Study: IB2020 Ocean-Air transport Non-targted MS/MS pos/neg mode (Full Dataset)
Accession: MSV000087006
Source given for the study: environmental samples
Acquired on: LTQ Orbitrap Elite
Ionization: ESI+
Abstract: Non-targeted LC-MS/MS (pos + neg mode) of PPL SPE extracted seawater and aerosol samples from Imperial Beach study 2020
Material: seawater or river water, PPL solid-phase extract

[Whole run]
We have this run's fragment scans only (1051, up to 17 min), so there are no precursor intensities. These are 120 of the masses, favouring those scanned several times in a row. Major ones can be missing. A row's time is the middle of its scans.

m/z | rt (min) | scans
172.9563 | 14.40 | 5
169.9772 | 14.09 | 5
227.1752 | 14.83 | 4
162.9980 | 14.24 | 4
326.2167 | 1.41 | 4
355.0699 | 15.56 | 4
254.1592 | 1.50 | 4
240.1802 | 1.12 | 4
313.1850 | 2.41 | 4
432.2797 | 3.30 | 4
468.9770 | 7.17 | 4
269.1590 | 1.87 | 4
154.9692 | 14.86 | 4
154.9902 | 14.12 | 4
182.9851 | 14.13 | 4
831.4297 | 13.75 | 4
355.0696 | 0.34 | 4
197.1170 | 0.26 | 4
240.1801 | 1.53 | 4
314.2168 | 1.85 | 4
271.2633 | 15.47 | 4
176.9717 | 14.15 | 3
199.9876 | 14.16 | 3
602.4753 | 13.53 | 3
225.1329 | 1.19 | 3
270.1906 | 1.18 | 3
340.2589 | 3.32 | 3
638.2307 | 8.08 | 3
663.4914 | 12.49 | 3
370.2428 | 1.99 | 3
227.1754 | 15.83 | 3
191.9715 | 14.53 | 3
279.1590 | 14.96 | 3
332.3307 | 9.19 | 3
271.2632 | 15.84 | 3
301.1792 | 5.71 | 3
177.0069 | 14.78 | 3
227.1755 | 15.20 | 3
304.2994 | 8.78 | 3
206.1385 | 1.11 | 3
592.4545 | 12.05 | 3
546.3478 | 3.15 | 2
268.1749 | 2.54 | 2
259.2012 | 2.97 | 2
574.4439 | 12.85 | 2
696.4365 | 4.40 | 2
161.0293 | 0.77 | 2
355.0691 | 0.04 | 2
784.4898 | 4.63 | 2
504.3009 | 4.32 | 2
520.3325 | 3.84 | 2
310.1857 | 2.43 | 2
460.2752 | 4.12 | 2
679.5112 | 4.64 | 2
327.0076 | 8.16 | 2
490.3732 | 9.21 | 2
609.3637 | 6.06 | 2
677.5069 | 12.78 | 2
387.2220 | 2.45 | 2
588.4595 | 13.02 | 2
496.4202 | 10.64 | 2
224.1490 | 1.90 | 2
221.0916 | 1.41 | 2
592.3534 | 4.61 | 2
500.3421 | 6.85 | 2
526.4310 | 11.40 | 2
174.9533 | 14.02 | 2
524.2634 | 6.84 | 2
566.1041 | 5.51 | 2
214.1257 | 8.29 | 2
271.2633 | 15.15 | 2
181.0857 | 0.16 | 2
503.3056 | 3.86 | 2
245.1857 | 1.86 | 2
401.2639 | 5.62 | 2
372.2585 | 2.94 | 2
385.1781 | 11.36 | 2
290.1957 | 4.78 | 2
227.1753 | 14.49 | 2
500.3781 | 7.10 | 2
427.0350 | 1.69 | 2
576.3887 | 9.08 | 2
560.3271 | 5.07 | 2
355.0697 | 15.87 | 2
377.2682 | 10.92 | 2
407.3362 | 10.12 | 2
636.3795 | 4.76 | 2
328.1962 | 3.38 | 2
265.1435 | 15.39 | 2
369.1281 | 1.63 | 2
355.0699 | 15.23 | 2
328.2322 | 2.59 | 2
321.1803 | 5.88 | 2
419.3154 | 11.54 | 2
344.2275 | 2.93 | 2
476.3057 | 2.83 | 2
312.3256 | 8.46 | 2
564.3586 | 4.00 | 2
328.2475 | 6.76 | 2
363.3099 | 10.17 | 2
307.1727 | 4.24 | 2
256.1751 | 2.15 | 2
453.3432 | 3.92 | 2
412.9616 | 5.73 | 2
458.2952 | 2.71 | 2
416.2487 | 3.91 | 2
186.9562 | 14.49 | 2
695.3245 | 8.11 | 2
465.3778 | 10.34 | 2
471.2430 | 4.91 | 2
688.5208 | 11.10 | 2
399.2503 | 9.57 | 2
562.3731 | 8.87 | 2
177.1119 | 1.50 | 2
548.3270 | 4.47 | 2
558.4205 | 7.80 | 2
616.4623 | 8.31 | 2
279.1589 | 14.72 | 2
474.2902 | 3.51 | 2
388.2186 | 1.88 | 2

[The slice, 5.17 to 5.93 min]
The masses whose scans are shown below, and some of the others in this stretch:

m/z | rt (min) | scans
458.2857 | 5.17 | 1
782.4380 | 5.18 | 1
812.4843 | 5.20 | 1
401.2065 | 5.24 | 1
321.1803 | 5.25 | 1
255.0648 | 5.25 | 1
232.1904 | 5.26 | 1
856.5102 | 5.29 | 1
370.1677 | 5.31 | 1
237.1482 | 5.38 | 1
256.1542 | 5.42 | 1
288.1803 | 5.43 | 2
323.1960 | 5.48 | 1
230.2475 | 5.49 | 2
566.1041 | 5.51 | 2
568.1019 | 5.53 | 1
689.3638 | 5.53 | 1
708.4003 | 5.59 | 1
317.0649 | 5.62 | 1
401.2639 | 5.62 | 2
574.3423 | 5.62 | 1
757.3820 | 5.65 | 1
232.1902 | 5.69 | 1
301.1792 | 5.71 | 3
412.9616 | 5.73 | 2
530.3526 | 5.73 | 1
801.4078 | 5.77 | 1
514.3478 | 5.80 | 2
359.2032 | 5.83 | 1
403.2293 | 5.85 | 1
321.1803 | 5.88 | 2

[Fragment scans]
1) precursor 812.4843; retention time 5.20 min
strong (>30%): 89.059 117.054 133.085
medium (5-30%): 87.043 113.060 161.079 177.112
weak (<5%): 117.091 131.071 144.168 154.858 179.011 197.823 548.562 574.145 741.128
Tentatively COC(=O)COCCOCCOCCOCCOCCOCCOCCOCCOCCOCCOCCOCCOCCOCCOCCOCCO (C35H70O19, [M+NH4]+). Estimated probability 0.64. Class: Carboxylic acids and derivatives.
Possible structures for C35H70O19 [M+NH4]+ (probability): COC(=O)COCCOCCOCCOCCOCCOCCOCCOCCOCCOCCOCCOCCOCCOCCOCCOCCO: 0.64 | O=C(O)CCOCCOCCOCCOCCOCCOCCOCCOCCOCCOCCOCCOCCOCCOCCOCCOCCO: 0.04 | not listed: 0.32
Fragment ions: 161.079 = C7H13O4+ | 133.085 = C6H13O3+ | 117.054 = C5H9O3+ | 113.060 = C6H9O2+ | 89.059 = C4H9O2+ | 87.043 = C4H7O2+

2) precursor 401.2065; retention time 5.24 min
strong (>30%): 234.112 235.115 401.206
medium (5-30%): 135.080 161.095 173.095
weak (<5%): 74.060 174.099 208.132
C22H29N2O5+; most likely C22H28N2O5 as [M+H]+. No structure assigned. Estimated probability 0.85.
Possible structures for C22H28N2O5 [M+H]+ (probability): CC(Cc1ccc(OCC2CNC(=O)O2)cc1)NCC(O)COc1ccccc1 (in silico): 0.20 | not listed: 0.80
Fragment ions: 401.206 = precursor | 234.112 = C13H16NO3+ | 173.095 = C12H13O+ | 161.095 = C11H13O+ | 135.080 = C9H11O+ | 74.060 = C3H8NO+

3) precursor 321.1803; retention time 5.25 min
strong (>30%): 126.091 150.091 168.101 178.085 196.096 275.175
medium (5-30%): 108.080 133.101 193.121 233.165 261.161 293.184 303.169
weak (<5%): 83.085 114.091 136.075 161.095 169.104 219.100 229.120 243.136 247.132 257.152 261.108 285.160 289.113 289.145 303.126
The ion is C17H25N2O4+. Estimated probability 0.97.
Fragment ions: 303.169 = C17H23N2O3+ | 293.184 = C16H25N2O3+ | 275.175 = C16H23N2O2+ | 196.096 = C10H14NO3+ | 193.121 = C12H17O2+ | 178.085 = C10H12NO2+ | 168.101 = C9H14NO2+ | 150.091 = C9H12NO+ | 133.101 = C10H13+ | 126.091 = C7H12NO+ | 114.091 = C6H12NO+ | 108.080 = C7H10N+

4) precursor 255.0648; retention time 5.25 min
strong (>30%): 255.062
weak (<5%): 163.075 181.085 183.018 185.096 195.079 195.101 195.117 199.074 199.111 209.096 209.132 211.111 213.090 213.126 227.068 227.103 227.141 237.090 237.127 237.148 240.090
Probably not a sample metabolite as such: calcium adduct ion, CaC9H15N2O4+. Estimated probability 0.50.

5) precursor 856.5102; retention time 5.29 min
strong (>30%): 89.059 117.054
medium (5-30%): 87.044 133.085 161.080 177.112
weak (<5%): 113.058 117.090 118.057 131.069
Tentatively COC(=O)COCCOCCOCCOCCOCCOCCOCCOCCOCCOCCOCCOCCOCCOCCOCCOCCOCCO (C37H74O20, [M+NH4]+). Estimated probability 0.52. Class: Carboxylic acids and derivatives.
Possible structures for C37H74O20 [M+NH4]+ (probability): COC(=O)COCCOCCOCCOCCOCCOCCOCCOCCOCCOCCOCCOCCOCCOCCOCCOCCOCCO: 0.52 | O=C(O)CCOCCOCCOCCOCCOCCOCCOCCOCCOCCOCCOCCOCCOCCOCCOCCOCCOCCO: 0.07 | not listed: 0.41
Fragment ions: 177.112 = C8H17O4+ | 161.080 = C7H13O4+ | 133.085 = C6H13O3+ | 131.069 = C6H11O3+ | 117.054 = C5H9O3+ | 89.059 = C4H9O2+ | 87.044 = C4H7O2+

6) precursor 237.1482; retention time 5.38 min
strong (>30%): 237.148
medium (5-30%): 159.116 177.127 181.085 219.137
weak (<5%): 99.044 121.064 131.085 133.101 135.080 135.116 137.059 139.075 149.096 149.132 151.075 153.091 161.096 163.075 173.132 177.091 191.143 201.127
The ion is C14H21O3+. Estimated probability 1.00.
Fragment ions: 237.148 = precursor | 219.137 = C14H19O2+ | 201.127 = C14H17O+ | 191.143 = C13H19O+ | 181.085 = C10H13O3+ | 177.127 = C12H17O+ | 177.091 = C11H13O2+ | 173.132 = C13H17+ | 163.075 = C10H11O2+ | 161.096 = C11H13O+ | 159.116 = C12H15+ | 153.091 = C9H13O2+ | 151.075 = C9H11O2+ | 149.132 = C11H17+ | 149.096 = C10H13O+ | 139.075 = C8H11O2+ | 137.059 = C8H9O2+ | 135.116 = C10H15+ | 135.080 = C9H11O+ | 133.101 = C10H13+ | 121.064 = C8H9O+ | 99.044 = C5H7O2+

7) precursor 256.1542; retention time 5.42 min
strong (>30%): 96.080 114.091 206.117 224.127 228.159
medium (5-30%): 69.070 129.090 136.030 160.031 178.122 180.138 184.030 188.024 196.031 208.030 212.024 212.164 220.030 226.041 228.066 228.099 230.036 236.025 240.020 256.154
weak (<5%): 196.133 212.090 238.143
Best ion formula, uncertain: C13H22NO4+. Estimated probability 0.65.
Fragment ions: 256.154 = precursor | 238.143 = C13H20NO3+ | 228.159 = C12H22NO3+ | 224.127 = C12H18NO3+ | 212.164 = C12H22NO2+ | 212.090 = C10H14NO4+ | 206.117 = C12H16NO2+ | 196.133 = C11H18NO2+ | 180.138 = C11H18NO+ | 178.122 = C11H16NO+ | 129.090 = C7H13O2+ | 114.091 = C6H12NO+ | 96.080 = C6H10N+ | 69.070 = C5H9+

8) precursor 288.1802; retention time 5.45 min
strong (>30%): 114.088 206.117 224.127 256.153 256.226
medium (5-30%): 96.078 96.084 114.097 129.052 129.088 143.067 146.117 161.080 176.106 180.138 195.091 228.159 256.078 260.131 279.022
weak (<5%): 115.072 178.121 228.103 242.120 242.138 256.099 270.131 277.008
The ion is C14H26NO5+. This scan alone may not settle the call. Estimated probability 0.97.
Fragment ions: 256.153 = C13H22NO4+ | 228.159 = C12H22NO3+ | 224.127 = C12H18NO3+ | 206.117 = C12H16NO2+ | 180.138 = C11H18NO+ | 176.106 = C11H14NO+ | 161.080 = C7H13O4+ | 146.117 = C7H16NO2+

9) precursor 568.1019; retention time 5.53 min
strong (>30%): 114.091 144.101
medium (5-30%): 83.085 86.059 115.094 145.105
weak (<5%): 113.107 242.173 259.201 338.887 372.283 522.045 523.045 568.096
By mass alone: 144.101 C7H14NO2+, 114.091 C6H12NO+, 86.059 C4H8NO+, 83.085 C6H11+.

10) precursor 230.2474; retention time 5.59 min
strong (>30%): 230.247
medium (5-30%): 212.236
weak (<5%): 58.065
C14H32NO+; most likely C14H31NO as [M+H]+. No structure assigned. This scan alone may not settle the call. Estimated probability 0.76.
Possible structures for C14H31NO [M+H]+ (probability): 14-aminotetradecan-1-ol, NCCCCCCCCCCCCCCO: 0.25 | 12-(dimethylamino)dodecan-6-ol, CCCCCC(O)CCCCCCN(C)C: 0.12 | 1-(dimethylamino)dodecan-2-ol, CCCCCCCCCCC(O)CN(C)C: 0.04 | not listed: 0.59
Fragment ions: 230.247 = precursor | 212.236 = C14H30N+

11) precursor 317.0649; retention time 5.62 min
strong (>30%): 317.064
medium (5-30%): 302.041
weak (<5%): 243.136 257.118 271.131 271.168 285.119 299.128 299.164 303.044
The ion is C16H13O7+. Estimated probability 1.00. Class: Flavonoids.
Fragment ions: 317.064 = precursor | 302.041 = C15H10O7+•

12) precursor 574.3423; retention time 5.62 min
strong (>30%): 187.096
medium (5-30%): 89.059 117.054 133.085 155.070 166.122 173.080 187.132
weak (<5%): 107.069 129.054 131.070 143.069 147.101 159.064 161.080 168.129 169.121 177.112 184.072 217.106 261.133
C25H52NO13+; most likely C25H48O13 as [M+NH4]+. No structure assigned. Estimated probability 0.97.
Fragment ions: 187.132 = C10H19O3+ | 187.096 = C9H15O4+ | 173.080 = C8H13O4+ | 169.121 = C10H17O2+ | 166.122 = C10H16NO+ | 155.070 = C8H11O3+ | 133.085 = C6H13O3+ | 129.054 = C6H9O3+ | 117.054 = C5H9O3+ | 89.059 = C4H9O2+

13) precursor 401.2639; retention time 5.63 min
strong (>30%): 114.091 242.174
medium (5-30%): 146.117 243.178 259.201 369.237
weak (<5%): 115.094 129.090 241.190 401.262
Tentatively COC(=O)CCCCCNC(=O)CCCCC(=O)NCCCCCC(=O)OC or a related isomer (C20H36N2O6, [M+H]+). Estimated probability 0.52. Class: Fatty Acyls.
Fragment ions: 401.262 = precursor | 369.237 = C19H33N2O5+ | 259.201 = C13H27N2O3+ | 242.174 = C13H24NO3+ | 241.190 = C13H25N2O2+ | 146.117 = C7H16NO2+ | 114.091 = C6H12NO+

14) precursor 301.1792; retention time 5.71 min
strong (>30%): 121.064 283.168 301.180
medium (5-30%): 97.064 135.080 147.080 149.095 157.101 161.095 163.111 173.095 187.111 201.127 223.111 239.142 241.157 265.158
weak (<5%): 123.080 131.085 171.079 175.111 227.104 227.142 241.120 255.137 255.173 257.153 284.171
C19H25O3+; most likely C19H24O3 as [M+H]+. No structure assigned. Estimated probability 0.99. Class: Steroids and steroid derivatives.
Possible structures for C19H24O3 [M+H]+ (probability): CC12C=CC(=O)C=C1CCC1C2C(O)CC2(C)C(=O)CCC12: 0.15 | CC12C=CC(=O)CC1=CC(O)C1C2CCC2(C)C(=O)CCC12: 0.04 | CC12C=CC(=O)C=C1CCC1C2CC(O)C2(C)C(=O)CCC12: 0.03 | 14-Hydroxyandrosta-1,4-diene-3,17-dione, CC12C=CC(=O)C=C1CCC1C2CCC2(C)C(=O)CCC12O: 0.03 | not listed: 0.75
Fragment ions: 301.180 = precursor | 283.168 = C19H23O2+ | 265.158 = C19H21O+ | 257.153 = C17H21O2+ | 255.173 = C18H23O+ | 255.137 = C17H19O2+ | 241.157 = C17H21O+ | 241.120 = C16H17O2+ | 239.142 = C17H19O+ | 223.111 = C16H15O+ | 201.127 = C14H17O+ | 187.111 = C13H15O+ | 175.111 = C12H15O+ | 173.095 = C12H13O+ | 171.079 = C12H11O+ | 163.111 = C11H15O+ | 161.095 = C11H13O+ | 157.101 = C12H13+ | 149.095 = C10H13O+ | 147.080 = C10H11O+ | 135.080 = C9H11O+ | 123.080 = C8H11O+ | 121.064 = C8H9O+ | 97.064 = C6H9O+

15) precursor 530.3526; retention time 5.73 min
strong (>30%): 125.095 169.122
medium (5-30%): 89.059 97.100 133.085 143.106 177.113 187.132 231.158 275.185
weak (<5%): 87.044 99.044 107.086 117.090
C24H52NO11+; most likely C24H48O11 as [M+NH4]+. No structure assigned. Estimated probability 0.98.
Fragment ions: 231.158 = C12H23O4+ | 187.132 = C10H19O3+ | 169.122 = C10H17O2+ | 143.106 = C8H15O2+ | 133.085 = C6H13O3+ | 125.095 = C8H13O+ | 107.086 = C8H11+ | 97.100 = C7H13+ | 89.059 = C4H9O2+

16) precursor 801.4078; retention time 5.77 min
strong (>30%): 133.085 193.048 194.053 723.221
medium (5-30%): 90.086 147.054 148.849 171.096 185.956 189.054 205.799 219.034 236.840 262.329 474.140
The ion is C34H66NaO19+. Another ion of the same compound would help confirm this.

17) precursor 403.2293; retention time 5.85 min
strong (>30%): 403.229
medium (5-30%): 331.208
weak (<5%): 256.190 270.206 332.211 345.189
C18H36NaO8+; most likely C18H36O8 as [M+Na]+. No structure assigned. Estimated probability 0.98.
Possible structures for C18H36O8 [M+Na]+ (probability): CCC(C)COCCOCCOCCOCCOCCOCCC(=O)O: 0.29 | CC(O)COC(C)COC(C)COC(C)COC(C)COCCC(=O)O: 0.17 | CCCCCOCCOCCOCCOCCOCCOCCC(=O)O: 0.11 | not listed: 0.43
Fragment ions: 403.229 = precursor | 331.208 = C15H32NaO6+

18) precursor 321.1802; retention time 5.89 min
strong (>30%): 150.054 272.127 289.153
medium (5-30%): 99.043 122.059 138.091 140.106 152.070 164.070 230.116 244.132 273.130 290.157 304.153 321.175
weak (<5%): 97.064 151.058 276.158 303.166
C17H25N2O4+; most likely C17H24N2O4 as [M+H]+. No structure assigned. Estimated probability 0.86.
Fragment ions: 321.175 = precursor | 304.153 = C17H22NO4+ | 289.153 = C16H21N2O3+ | 272.127 = C16H18NO3+ | 244.132 = C15H18NO2+ | 230.116 = C14H16NO2+ | 164.070 = C9H10NO2+ | 152.070 = C8H10NO2+ | 150.054 = C8H8NO2+ | 140.106 = C8H14NO+ | 138.091 = C8H12NO+ | 122.059 = C7H8NO+ | 99.043 = C5H7O2+ | 97.064 = C6H9O+

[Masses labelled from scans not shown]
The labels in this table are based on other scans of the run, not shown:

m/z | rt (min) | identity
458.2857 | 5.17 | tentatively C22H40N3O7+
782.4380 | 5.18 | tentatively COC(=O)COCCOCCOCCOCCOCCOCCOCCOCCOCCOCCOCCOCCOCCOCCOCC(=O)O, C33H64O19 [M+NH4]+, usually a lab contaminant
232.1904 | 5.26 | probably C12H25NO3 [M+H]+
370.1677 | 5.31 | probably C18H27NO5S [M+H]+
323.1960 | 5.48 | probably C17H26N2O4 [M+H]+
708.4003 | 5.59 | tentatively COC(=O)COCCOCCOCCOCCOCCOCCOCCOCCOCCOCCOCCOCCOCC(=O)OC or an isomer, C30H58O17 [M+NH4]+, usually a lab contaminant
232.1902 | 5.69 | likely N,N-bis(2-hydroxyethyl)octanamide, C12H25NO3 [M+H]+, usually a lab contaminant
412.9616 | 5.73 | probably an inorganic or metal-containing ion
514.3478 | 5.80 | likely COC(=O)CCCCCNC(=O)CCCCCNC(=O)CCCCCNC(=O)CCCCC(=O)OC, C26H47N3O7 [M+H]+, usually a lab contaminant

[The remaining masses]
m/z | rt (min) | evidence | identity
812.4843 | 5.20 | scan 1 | tentatively COC(=O)COCCOCCOCCOCCOCCOCCOCCOCCOCCOCCOCCOCCOCCOCCOCCOCCO, C35H70O19 [M+NH4]+, usually a lab contaminant
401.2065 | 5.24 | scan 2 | probably C22H28N2O5 [M+H]+
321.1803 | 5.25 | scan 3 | C17H25N2O4+
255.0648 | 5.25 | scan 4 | probably a calcium adduct ion
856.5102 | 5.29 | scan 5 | tentatively COC(=O)COCCOCCOCCOCCOCCOCCOCCOCCOCCOCCOCCOCCOCCOCCOCCOCCOCCO, C37H74O20 [M+NH4]+, usually a lab contaminant
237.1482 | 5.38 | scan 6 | C14H21O3+
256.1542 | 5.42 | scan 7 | tentatively C13H22NO4+
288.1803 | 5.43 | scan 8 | probably C14H26NO5+
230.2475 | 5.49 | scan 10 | probably C14H31NO [M+H]+
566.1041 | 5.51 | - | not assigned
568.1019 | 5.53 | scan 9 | not assigned
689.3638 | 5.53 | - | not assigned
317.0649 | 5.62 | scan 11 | C16H13O7+
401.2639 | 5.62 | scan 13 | tentatively COC(=O)CCCCCNC(=O)CCCCC(=O)NCCCCCC(=O)OC or an isomer, C20H36N2O6 [M+H]+, usually a lab contaminant
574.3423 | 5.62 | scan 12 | probably C25H48O13 [M+NH4]+
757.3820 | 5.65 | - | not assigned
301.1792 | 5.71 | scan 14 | probably C19H24O3 [M+H]+
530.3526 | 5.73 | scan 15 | probably C24H48O11 [M+NH4]+
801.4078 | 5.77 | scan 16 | probably C34H66NaO19+
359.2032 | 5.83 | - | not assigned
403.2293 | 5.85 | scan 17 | probably C18H36O8 [M+Na]+
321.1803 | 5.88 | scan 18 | probably C17H24N2O4 [M+H]+